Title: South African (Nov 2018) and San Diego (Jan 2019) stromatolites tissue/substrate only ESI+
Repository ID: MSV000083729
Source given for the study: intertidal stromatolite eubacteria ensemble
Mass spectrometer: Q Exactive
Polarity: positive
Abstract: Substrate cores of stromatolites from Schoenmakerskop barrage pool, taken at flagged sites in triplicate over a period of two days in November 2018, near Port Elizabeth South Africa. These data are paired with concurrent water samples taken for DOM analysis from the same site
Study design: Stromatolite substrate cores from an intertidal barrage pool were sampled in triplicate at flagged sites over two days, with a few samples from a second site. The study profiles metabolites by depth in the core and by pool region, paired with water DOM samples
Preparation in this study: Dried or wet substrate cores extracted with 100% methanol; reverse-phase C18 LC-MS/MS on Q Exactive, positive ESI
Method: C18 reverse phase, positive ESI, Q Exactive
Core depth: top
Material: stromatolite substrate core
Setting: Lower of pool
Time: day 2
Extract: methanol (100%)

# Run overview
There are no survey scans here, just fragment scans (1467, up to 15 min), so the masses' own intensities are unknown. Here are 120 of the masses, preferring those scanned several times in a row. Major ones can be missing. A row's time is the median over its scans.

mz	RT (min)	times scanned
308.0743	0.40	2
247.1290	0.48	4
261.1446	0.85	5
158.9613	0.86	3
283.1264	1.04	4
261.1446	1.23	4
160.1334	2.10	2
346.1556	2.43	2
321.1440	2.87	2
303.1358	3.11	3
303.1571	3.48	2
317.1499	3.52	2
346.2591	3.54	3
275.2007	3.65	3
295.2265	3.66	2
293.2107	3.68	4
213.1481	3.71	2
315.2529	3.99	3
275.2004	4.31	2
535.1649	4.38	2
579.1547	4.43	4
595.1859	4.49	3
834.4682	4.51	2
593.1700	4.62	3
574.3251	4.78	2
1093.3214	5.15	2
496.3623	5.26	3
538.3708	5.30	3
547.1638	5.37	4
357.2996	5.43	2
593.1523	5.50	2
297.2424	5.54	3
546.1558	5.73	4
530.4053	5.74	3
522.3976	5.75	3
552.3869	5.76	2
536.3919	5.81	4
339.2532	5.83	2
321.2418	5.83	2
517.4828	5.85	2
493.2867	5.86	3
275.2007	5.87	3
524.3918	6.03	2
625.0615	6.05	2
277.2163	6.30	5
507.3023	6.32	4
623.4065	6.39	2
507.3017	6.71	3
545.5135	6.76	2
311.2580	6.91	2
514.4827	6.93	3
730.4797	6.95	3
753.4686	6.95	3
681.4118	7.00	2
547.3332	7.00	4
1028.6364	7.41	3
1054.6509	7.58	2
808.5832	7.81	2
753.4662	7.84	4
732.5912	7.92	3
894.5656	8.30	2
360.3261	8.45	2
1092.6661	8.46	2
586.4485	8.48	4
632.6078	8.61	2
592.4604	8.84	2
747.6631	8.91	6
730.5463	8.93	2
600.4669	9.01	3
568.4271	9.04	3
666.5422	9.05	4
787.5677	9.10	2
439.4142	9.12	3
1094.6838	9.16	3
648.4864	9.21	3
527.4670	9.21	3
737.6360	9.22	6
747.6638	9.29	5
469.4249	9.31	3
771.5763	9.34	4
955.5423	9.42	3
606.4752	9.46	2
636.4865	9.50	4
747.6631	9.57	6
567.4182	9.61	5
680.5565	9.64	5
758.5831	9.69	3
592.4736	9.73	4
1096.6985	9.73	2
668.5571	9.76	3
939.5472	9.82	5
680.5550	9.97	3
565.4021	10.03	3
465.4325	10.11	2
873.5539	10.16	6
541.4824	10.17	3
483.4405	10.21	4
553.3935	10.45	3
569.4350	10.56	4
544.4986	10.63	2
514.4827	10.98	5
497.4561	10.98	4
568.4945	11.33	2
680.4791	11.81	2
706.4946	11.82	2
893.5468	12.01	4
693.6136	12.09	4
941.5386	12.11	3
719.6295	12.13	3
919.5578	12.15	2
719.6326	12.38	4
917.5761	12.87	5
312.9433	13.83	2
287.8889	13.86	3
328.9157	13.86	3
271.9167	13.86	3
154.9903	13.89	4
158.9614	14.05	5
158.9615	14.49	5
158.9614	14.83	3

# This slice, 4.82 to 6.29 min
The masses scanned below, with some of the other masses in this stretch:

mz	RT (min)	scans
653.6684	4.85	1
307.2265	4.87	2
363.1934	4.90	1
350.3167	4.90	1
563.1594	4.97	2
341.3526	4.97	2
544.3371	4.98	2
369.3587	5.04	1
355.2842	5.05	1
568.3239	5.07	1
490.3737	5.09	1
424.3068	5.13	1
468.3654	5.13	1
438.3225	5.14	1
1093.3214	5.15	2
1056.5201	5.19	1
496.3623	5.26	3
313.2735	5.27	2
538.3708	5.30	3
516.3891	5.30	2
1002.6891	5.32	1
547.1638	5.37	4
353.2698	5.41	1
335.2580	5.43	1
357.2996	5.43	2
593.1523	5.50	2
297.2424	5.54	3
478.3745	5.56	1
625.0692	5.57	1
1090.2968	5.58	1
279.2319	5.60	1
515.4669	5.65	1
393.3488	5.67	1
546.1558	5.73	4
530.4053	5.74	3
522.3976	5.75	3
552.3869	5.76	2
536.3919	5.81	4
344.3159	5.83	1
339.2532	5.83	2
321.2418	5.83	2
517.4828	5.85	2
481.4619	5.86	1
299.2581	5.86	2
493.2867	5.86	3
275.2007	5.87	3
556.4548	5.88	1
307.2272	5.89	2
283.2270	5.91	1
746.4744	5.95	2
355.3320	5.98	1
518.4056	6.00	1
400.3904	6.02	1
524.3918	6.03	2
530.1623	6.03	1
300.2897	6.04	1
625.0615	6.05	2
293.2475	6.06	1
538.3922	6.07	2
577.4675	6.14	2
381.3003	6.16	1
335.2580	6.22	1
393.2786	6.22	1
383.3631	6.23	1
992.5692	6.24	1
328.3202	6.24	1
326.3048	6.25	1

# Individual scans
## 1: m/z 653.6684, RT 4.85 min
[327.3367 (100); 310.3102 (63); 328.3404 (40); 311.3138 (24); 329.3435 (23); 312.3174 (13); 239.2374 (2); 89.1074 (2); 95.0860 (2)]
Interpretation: Tentative composition C40H85N4O2+. Confidence 0.83. Class: Fatty Acyls.
Peaks:
  327.3367 = C20H43N2O+
  310.3102 = C20H40NO+

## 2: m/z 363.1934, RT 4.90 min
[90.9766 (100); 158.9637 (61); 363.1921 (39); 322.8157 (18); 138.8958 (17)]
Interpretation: Ion formula C19H32KO4+; adduct and structure open. Another ion of the same compound would help confirm this.

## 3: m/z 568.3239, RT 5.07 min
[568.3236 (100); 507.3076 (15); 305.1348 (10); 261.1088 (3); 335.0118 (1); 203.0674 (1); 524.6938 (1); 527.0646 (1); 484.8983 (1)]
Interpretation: Formula candidates: C26H51NO10P+, score 0.40; C31H47NNaO7+, score 0.21. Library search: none.

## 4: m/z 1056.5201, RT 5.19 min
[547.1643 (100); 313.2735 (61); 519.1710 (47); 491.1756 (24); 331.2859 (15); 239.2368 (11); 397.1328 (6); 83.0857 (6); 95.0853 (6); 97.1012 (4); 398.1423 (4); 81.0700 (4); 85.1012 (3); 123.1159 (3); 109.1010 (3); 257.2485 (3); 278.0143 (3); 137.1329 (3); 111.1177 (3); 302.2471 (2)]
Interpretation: By mass alone: 95.0853 C7H11+, 83.0857 C6H11+. No confident formula. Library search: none.

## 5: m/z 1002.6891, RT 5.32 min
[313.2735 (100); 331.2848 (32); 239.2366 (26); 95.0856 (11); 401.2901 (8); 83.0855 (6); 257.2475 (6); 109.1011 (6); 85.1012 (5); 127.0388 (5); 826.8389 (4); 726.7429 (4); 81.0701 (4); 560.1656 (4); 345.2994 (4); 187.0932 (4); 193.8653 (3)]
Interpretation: Tentative composition C50H100NO18+. Another ion of the same compound would help confirm this. Confidence 0.52.
Peaks:
  401.2901 = C22H41O6+
  331.2848 = C19H39O4+
  313.2735 = C19H37O3+
  257.2475 = C16H33O2+
  239.2366 = C16H31O+
  127.0388 = C6H7O3+
  109.1011 = C8H13+
  95.0856 = C7H11+
  85.1012 = C6H13+
  83.0855 = C6H11+
  81.0701 = C6H9+

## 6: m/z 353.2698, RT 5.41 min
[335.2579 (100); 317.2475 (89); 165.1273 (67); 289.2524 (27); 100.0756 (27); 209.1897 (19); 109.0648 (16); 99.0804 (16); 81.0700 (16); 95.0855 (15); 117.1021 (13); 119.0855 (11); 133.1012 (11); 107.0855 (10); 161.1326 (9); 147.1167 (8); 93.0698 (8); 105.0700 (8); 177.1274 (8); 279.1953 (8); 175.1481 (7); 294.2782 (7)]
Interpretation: C21H37O4+; most likely C21H36O4 as [M+H]+. No structure assigned. Confidence 0.89.
Peaks:
  335.2579 = C21H35O3+ (H2O lost)
  317.2475 = C21H33O2+ (2 H2O lost)
  289.2524 = C20H33O+ (CH2O2 + H2O lost)
  279.1953 = C17H27O3+ (C4H10O lost)
  209.1897 = C14H25O+ (C7H12O3 lost)
  177.1274 = C12H17O+ (C9H20O3 lost)
  175.1481 = C13H19+ (C8H18O4 lost)
  165.1273 = C11H17O+ (C10H20O3 lost)
  161.1326 = C12H17+ (C9H20O4 lost)
  147.1167 = C11H15+
  133.1012 = C10H13+
  119.0855 = C9H11+
  109.0648 = C7H9O+
  107.0855 = C8H11+
  105.0700 = C8H9+
  99.0804 = C6H11O+
  95.0855 = C7H11+
  93.0698 = C7H9+
  81.0700 = C6H9+

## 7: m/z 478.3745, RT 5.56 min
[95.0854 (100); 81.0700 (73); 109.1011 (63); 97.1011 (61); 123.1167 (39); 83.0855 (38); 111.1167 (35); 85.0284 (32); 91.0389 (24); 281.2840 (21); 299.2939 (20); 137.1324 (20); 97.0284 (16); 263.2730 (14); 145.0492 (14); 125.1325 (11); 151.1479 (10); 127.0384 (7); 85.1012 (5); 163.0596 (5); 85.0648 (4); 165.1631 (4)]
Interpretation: Formula candidates: C25H52NO7+, score 0.71. If right, neutral C25H48O7, [M+NH4]+. If C25H52NO7+: peaks explained: 299.2939 C19H39O2+, 281.2840 C19H37O+, 163.0596 C6H11O5+, 151.1479 C11H19+, 145.0492 C6H9O4+, 137.1324 C10H17+, 127.0384 C6H7O3+, 125.1325 C9H17+, 123.1167 C9H15+, 111.1167 C8H15+, 109.1011 C8H13+, 97.1011 C7H13+, 97.0284 C5H5O2+, 95.0854 C7H11+, 91.0389 C3H7O3+, 85.1012 C6H13+, 85.0284 C4H5O2+, 83.0855 C6H11+, 81.0700 C6H9+. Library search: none.

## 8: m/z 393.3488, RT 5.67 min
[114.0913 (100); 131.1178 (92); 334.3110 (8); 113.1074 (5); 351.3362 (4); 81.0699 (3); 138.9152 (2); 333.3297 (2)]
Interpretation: C24H45N2O2+; most likely C24H44N2O2 as [M+H]+. No structure assigned. Confidence 0.89.
Peaks:
  334.3110 = C22H40NO+ (C2H5NO lost)
  131.1178 = C6H15N2O+
  114.0913 = C6H12NO+
  113.1074 = C6H13N2+

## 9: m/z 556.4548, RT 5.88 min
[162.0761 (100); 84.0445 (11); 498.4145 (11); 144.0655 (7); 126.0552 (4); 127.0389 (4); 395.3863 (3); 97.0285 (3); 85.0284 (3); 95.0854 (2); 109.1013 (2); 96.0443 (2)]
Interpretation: By mass alone: 162.0761 C6H12NO4+, 144.0655 C6H10NO3+, 84.0445 C4H6NO+. No confident formula. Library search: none.

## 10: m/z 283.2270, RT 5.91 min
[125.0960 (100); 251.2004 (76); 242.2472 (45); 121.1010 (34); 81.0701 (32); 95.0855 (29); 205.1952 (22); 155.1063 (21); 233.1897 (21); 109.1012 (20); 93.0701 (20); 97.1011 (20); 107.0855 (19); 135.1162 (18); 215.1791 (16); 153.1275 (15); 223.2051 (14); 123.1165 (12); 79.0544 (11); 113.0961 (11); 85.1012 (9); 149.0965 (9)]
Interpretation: A weak lead: FA 16:2;O methyl ester, C17H30O3, [M+H]+. Confidence 0.82.
Peaks:
  251.2004 = C16H27O2+ (CH4O lost)
  233.1897 = C16H25O+
  223.2051 = C15H27O+ (C2H4O2 lost)
  215.1791 = C16H23+
  205.1952 = C15H25+ (C2H6O3 lost)
  155.1063 = C9H15O2+ (C8H16O lost)
  153.1275 = C10H17O+ (C7H14O2 lost)
  149.0965 = C10H13O+
  135.1162 = C10H15+ (C7H16O3 lost)
  125.0960 = C8H13O+ (C9H18O2 lost)
  123.1165 = C9H15+ (C8H16O3 lost)
  121.1010 = C9H13+ (C8H18O3 lost)
  113.0961 = C7H13O+ (C10H18O2 lost)
  109.1012 = C8H13+ (C9H18O3 lost)
  107.0855 = C8H11+ (C9H20O3 lost)
  97.1011 = C7H13+ (C10H18O3 lost)
  95.0855 = C7H11+ (C10H20O3 lost)
  93.0701 = C7H9+ (C10H22O3 lost)
  85.1012 = C6H13+ (C11H18O3 lost)
  81.0701 = C6H9+
  79.0544 = C6H7+

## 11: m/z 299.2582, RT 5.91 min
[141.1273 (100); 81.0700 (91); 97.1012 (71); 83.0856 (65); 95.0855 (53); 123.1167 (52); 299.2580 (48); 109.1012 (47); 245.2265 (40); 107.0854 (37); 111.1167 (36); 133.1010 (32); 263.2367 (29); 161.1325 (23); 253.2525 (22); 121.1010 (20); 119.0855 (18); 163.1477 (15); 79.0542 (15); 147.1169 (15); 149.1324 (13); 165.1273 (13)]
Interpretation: Ion formula C18H35O3+; adduct and structure open. Confidence 1.00.
Peaks:
  299.2580 = C18H35O3+ (precursor)
  263.2367 = C18H31O+ (2 H2O lost)
  253.2525 = C17H33O+ (CH2O2 lost)
  245.2265 = C18H29+ (3 H2O lost)
  163.1477 = C12H19+
  161.1325 = C12H17+
  149.1324 = C11H17+
  147.1169 = C11H15+
  141.1273 = C9H17O+ (C9H18O2 lost)
  133.1010 = C10H13+
  123.1167 = C9H15+ (C9H20O3 lost)
  121.1010 = C9H13+
  119.0855 = C9H11+
  111.1167 = C8H15+ (C10H20O3 lost)
  109.1012 = C8H13+ (C10H22O3 lost)
  107.0854 = C8H11+
  97.1012 = C7H13+
  95.0855 = C7H11+
  83.0856 = C6H11+
  81.0700 = C6H9+
  79.0542 = C6H7+

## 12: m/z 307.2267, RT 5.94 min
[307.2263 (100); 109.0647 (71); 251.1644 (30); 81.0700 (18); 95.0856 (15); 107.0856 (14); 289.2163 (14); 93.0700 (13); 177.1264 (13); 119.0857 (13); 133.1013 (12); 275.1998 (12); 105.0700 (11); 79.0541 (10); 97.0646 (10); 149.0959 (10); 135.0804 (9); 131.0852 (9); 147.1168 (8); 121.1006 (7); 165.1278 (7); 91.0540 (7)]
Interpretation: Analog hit: FA 18:3;O2 | [M+H-H2O]+ | delta +14.0157 | +CH2. Ion formula C19H31O3+. Treat the relationship as a lead only.
Peaks:
  307.2263 = C19H31O3+ (precursor)
  289.2163 = C19H29O2+ (H2O lost)
  275.1998 = C18H27O2+ (CH4O lost)
  177.1264 = C12H17O+ (C7H14O2 lost)
  165.1278 = C11H17O+ (C8H14O2 lost)
  149.0959 = C10H13O+ (C9H18O2 lost)
  147.1168 = C11H15+ (C8H16O3 lost)
  135.0804 = C9H11O+ (C10H20O2 lost)
  133.1013 = C10H13+ (C9H18O3 lost)
  131.0852 = C10H11+ (C9H20O3 lost)
  121.1006 = C9H13+ (C10H18O3 lost)
  119.0857 = C9H11+ (C10H20O3 lost)
  109.0647 = C7H9O+ (C12H22O2 lost)
  107.0856 = C8H11+
  105.0700 = C8H9+
  97.0646 = C6H9O+
  95.0856 = C7H11+
  93.0700 = C7H9+
  91.0540 = C7H7+
  81.0700 = C6H9+
  79.0541 = C6H7+

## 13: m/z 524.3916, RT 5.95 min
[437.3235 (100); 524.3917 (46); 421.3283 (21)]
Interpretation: Tentative composition C28H55NNaO6+. A better scan would help confirm this. Confidence 0.83.
Peaks:
  524.3917 = C28H55NNaO6+ (precursor)
  437.3235 = C24H46NaO5+ (C4H9NO lost)
  421.3283 = C24H46NaO4+ (C4H9NO2 lost)

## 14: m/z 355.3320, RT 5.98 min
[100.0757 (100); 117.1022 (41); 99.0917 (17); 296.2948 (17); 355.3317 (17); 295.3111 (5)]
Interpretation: C21H43N2O2+; most likely C21H42N2O2 as [M+H]+. No structure assigned. Confidence 0.87. Class: Carboxylic acids and derivatives.
Peaks:
  355.3317 = C21H43N2O2+ (precursor)
  296.2948 = C19H38NO+ (C2H5NO lost)
  295.3111 = C19H39N2+ (C2H4O2 lost)
  117.1022 = C5H13N2O+
  100.0757 = C5H10NO+
  99.0917 = C5H11N2+
Structure candidates for C21H42N2O2 [M+H]+, most likely first:
  CCCCCCCCCCCCCCCC(=O)NCCCNC(C)=O (in silico), p=11%
  not listed, p=89%

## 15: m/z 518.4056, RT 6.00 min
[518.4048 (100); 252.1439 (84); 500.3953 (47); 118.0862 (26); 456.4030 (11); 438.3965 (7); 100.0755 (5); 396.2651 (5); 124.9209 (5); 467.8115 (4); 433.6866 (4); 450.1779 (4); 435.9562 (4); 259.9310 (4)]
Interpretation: Formula C28H55NO7 ([M+H]+), rings plus double bonds: 2. No structure assigned.
Peaks:
  518.4048 = C28H56NO7+ (precursor)
  500.3953 = C28H54NO6+ (H2O lost)
  456.4030 = C27H54NO4+ (CH2O3 lost)
  252.1439 = C10H22NO6+
  118.0862 = C5H12NO2+
  100.0755 = C5H10NO+

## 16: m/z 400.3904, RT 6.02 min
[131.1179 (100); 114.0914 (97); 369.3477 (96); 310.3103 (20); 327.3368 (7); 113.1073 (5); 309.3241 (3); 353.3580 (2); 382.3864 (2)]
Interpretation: Tentative composition C23H50N3O2+. Confidence 0.63.
Peaks:
  369.3477 = C22H45N2O2+ (CH5N lost)
  327.3368 = C20H43N2O+ (C3H7NO lost)
  310.3103 = C20H40NO+ (C3H10N2O lost)
  131.1179 = C6H15N2O+
  114.0914 = C6H12NO+
  113.1073 = C6H13N2+
Structure candidates for C23H46N2O2 [M+NH4]+, most likely first:
  CCCCCCCCCCCCCCCCC(=O)NCCCCNC(C)=O (in silico), p=20%
  not listed, p=80%

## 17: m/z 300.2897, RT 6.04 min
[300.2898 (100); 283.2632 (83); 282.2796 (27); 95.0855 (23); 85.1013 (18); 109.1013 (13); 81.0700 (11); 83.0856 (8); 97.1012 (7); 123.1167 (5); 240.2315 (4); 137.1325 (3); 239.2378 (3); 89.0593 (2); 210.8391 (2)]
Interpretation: Likely Palmitoylethanolamide, CCCCCCCCCCCCCCCC(=O)NCCO or a close isomer (C18H37NO2, [M+H]+). Confidence 0.76. Class: Organonitrogen compounds.
Peaks:
  300.2898 = C18H38NO2+ (precursor)
  283.2632 = C18H35O2+ (NH3 lost)
  282.2796 = C18H36NO+ (H2O lost)
  240.2315 = C15H30NO+ (C3H8O lost)
  123.1167 = C9H15+
  109.1013 = C8H13+
  97.1012 = C7H13+
  95.0855 = C7H11+
  85.1013 = C6H13+
  83.0856 = C6H11+
  81.0700 = C6H9+

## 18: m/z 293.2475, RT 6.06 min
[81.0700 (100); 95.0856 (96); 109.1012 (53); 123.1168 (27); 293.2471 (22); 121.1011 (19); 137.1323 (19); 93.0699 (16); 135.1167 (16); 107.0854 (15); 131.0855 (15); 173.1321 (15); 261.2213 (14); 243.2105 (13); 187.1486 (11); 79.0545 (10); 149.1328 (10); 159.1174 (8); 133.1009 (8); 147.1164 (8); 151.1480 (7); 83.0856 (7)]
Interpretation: C19H33O2+; most likely C19H32O2 as [M+H]+. No structure assigned. Confidence 0.93. Class: Fatty Acyls.
Peaks:
  293.2471 = C19H33O2+ (precursor)
  261.2213 = C18H29O+ (CH4O lost)
  243.2105 = C18H27+
  159.1174 = C12H15+
  151.1480 = C11H19+ (C8H14O2 lost)
  149.1328 = C11H17+ (C8H16O2 lost)
  147.1164 = C11H15+ (C8H18O2 lost)
  137.1323 = C10H17+ (C9H16O2 lost)
  135.1167 = C10H15+ (C9H18O2 lost)
  133.1009 = C10H13+ (C9H20O2 lost)
  131.0855 = C10H11+
  123.1168 = C9H15+ (C10H18O2 lost)
  121.1011 = C9H13+ (C10H20O2 lost)
  109.1012 = C8H13+ (C11H20O2 lost)
  107.0854 = C8H11+ (C11H22O2 lost)
  95.0856 = C7H11+ (C12H22O2 lost)
  93.0699 = C7H9+
  83.0856 = C6H11+
  81.0700 = C6H9+
  79.0545 = C6H7+

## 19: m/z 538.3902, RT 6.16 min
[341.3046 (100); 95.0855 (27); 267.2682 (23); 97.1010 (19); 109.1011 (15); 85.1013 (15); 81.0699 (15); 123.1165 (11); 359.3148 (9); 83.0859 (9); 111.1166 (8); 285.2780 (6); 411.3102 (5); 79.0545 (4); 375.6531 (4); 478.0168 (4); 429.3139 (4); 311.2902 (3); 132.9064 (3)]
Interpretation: By mass alone: 123.1165 C9H15+, 111.1166 C8H15+, 109.1011 C8H13+, 97.1010 C7H13+, 95.0855 C7H11+, 85.1013 C6H13+, 83.0859 C6H11+, 81.0699 C6H9+. Formula candidates: C34H52NO4+, score 0.44. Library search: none.

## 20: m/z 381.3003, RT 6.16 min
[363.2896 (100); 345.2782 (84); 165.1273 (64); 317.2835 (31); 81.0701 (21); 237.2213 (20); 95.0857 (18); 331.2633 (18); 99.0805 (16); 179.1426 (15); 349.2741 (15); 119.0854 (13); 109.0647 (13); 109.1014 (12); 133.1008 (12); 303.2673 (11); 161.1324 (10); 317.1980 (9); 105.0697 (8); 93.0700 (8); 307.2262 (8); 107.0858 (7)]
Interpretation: Ion formula C23H41O4+; adduct and structure open. Confidence 0.99.
Peaks:
  363.2896 = C23H39O3+ (H2O lost)
  349.2741 = C22H37O3+ (CH4O lost)
  345.2782 = C23H37O2+ (2 H2O lost)
  331.2633 = C22H35O2+
  317.2835 = C22H37O+ (CH2O2 + H2O lost)
  307.2262 = C19H31O3+ (C4H10O lost)
  303.2673 = C21H35O+ (C2H6O3 lost)
  237.2213 = C16H29O+ (C7H12O3 lost)
  179.1426 = C12H19O+
  165.1273 = C11H17O+
  161.1324 = C12H17+
  133.1008 = C10H13+
  119.0854 = C9H11+
  109.1014 = C8H13+
  109.0647 = C7H9O+
  107.0858 = C8H11+
  105.0697 = C8H9+
  99.0805 = C6H11O+
  95.0857 = C7H11+
  93.0700 = C7H9+
  81.0701 = C6H9+

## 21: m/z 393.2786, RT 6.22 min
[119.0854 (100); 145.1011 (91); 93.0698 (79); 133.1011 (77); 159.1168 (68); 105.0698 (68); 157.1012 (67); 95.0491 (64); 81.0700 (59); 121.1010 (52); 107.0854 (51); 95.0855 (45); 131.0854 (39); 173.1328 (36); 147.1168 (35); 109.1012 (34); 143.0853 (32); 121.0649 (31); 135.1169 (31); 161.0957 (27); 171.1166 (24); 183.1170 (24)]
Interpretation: C27H37O2+; most likely C27H36O2 as [M+H]+. No structure assigned. Confidence 0.75. Class: Prenol lipids.
Peaks:
  183.1170 = C14H15+
  173.1328 = C13H17+
  171.1166 = C13H15+
  161.0957 = C11H13O+
  159.1168 = C12H15+
  157.1012 = C12H13+
  147.1168 = C11H15+
  145.1011 = C11H13+
  143.0853 = C11H11+
  135.1169 = C10H15+
  133.1011 = C10H13+
  131.0854 = C10H11+
  121.1010 = C9H13+
  121.0649 = C8H9O+
  119.0854 = C9H11+
  109.1012 = C8H13+
  107.0854 = C8H11+
  105.0698 = C8H9+
  95.0855 = C7H11+
  95.0491 = C6H7O+
  93.0698 = C7H9+
  81.0700 = C6H9+
Structure candidates for C27H36O2 [M+H]+, most likely first:
  3-hydroxy-10'-apo-alpha-carotenal, CC(C=CC=O)=CC=CC=C(C)C=CC=C(C)C=CC1C(C)=CC(O)CC1(C)C, p=37%
  not listed, p=63%

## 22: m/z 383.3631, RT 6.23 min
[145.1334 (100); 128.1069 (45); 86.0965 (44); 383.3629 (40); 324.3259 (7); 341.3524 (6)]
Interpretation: C23H47N2O2+; most likely C23H46N2O2 as [M+H]+. No structure assigned. Confidence 0.99.
Peaks:
  383.3629 = C23H47N2O2+ (precursor)
  341.3524 = C21H45N2O+ (C2H2O lost)
  324.3259 = C21H42NO+ (C2H5NO lost)
  145.1334 = C7H17N2O+
  128.1069 = C7H14NO+
  86.0965 = C5H12N+
Structure candidates for C23H46N2O2 [M+H]+, most likely first:
  CCCCCCCCCCCCCCCC(=O)NCCCCCNC(C)=O (in silico), p=19%
  not listed, p=81%

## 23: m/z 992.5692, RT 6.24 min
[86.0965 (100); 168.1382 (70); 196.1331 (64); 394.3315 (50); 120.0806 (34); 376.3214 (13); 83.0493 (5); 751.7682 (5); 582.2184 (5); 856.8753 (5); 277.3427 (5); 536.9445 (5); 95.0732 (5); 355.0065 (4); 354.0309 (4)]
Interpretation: By mass alone: 168.1382 C10H18NO+, 120.0806 C8H10N+, 86.0965 C5H12N+, 83.0493 C5H7O+. Commonly read as 120.0806 (phenylalanine immonium), 86.0965 (leucine or isoleucine immonium), though other structures fit. No confident formula. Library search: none.

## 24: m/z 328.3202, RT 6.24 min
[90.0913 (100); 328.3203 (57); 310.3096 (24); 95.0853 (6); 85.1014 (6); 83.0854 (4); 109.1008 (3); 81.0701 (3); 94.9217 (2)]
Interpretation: Likely NAE 18:0, CCCCCCCCCCCCCCCCCC(=O)NCCO or a close isomer (C20H41NO2, [M+H]+). Confidence 0.80.
Peaks:
  328.3203 = C20H42NO2+ (precursor)
  310.3096 = C20H40NO+ (H2O lost)
  95.0853 = C7H11+
  90.0913 = C4H12NO+
  85.1014 = C6H13+

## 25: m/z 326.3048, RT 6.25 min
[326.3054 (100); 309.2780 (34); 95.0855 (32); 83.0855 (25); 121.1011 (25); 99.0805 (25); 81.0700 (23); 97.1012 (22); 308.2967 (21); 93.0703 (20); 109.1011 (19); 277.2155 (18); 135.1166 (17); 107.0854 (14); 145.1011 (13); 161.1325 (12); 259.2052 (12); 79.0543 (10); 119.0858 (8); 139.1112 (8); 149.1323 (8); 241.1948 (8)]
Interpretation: Ion formula C20H40NO2+; adduct and structure open. Confidence 1.00. Class: Organonitrogen compounds.
Peaks:
  326.3054 = C20H40NO2+ (precursor)
  309.2780 = C20H37O2+ (NH3 lost)
  161.1325 = C12H17+
  149.1323 = C11H17+
  145.1011 = C11H13+
  139.1112 = C9H15O+ (C11H25NO lost)
  135.1166 = C10H15+
  121.1011 = C9H13+
  119.0858 = C9H11+
  109.1011 = C8H13+
  107.0854 = C8H11+
  99.0805 = C6H11O+
  97.1012 = C7H13+
  95.0855 = C7H11+
  93.0703 = C7H9+
  83.0855 = C6H11+
  81.0700 = C6H9+
  79.0543 = C6H7+

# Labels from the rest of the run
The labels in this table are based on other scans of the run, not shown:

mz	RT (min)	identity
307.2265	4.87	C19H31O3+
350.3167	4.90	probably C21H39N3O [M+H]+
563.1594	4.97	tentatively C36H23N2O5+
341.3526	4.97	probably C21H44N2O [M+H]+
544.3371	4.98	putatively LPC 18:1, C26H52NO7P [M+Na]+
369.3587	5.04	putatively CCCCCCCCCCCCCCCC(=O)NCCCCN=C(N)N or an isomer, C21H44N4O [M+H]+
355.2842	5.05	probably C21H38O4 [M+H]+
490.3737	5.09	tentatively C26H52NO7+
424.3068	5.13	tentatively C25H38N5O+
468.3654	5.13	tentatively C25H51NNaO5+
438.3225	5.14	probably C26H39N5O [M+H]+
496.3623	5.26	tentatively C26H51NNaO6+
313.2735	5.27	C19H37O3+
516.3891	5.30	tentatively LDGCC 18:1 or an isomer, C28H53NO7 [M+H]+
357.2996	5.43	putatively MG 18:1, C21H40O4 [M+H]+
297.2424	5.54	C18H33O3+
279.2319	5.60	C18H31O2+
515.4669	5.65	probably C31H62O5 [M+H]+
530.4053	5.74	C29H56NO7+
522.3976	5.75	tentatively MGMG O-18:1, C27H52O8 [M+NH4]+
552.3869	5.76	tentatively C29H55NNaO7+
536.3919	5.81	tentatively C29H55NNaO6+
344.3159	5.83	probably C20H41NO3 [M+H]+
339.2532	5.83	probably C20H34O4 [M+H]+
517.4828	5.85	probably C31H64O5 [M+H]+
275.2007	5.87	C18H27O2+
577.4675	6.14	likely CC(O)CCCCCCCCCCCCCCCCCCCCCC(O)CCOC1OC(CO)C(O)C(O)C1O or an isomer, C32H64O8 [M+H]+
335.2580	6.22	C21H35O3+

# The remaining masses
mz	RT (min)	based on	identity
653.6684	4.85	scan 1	tentatively C40H85N4O2+
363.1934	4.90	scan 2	probably C19H32KO4+
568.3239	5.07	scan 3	not assigned
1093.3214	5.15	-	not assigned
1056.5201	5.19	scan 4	not assigned
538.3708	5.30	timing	probably [M+Na]+ of the molecule that gives 516.3891 (tentatively LDGCC 18:1 or an isomer)
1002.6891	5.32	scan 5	tentatively C50H100NO18+
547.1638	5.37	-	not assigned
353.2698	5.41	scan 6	probably C21H36O4 [M+H]+
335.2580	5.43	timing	probably [M+H-H2O]+ of the molecule that gives 353.2698 (C21H36O4)
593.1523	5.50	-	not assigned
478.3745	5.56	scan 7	not assigned
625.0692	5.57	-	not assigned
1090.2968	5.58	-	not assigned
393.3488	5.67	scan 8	probably C24H44N2O2 [M+H]+
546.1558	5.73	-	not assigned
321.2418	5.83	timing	probably [M+H-H2O]+ of the molecule that gives 339.2532 (C20H34O4)
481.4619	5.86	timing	probably [M+H-2H2O]+ of the molecule that gives 517.4828 (C31H64O5)
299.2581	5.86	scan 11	C18H35O3+
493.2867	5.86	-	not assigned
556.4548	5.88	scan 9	not assigned
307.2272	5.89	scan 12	C19H31O3+
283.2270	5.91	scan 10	tentatively FA 16:2;O methyl ester, C17H30O3 [M+H]+
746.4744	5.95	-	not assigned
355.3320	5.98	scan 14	probably C21H42N2O2 [M+H]+
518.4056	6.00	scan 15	probably C28H55NO7 [M+H]+
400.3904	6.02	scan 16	tentatively C23H50N3O2+
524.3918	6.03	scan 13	tentatively C28H55NNaO6+
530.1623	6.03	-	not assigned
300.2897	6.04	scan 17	likely Palmitoylethanolamide or an isomer, C18H37NO2 [M+H]+
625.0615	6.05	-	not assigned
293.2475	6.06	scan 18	probably C19H32O2 [M+H]+
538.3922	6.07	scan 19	not assigned
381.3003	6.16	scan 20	C23H41O4+
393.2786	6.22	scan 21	probably C27H36O2 [M+H]+
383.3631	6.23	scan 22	probably C23H46N2O2 [M+H]+
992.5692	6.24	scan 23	not assigned
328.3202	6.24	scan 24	likely NAE 18:0 or an isomer, C20H41NO2 [M+H]+
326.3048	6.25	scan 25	C20H40NO2+

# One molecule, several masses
- At 5.30 min, 2 masses probably come from one molecule, tentatively LDGCC 18:1 or an isomer (C28H53NO7): 516.3891 [M+H]+ and 538.3708 [M+Na]+.
- At 5.41 min, 2 masses probably come from one molecule, C21H36O4: 353.2698 [M+H]+ and 335.2580 [M+H-H2O]+.
- At 5.83 min, 2 masses probably come from one molecule, C20H34O4: 339.2532 [M+H]+ and 321.2418 [M+H-H2O]+.
- At 5.85 min, 2 masses probably come from one molecule, C31H64O5: 517.4828 [M+H]+ and 481.4619 [M+H-2H2O]+.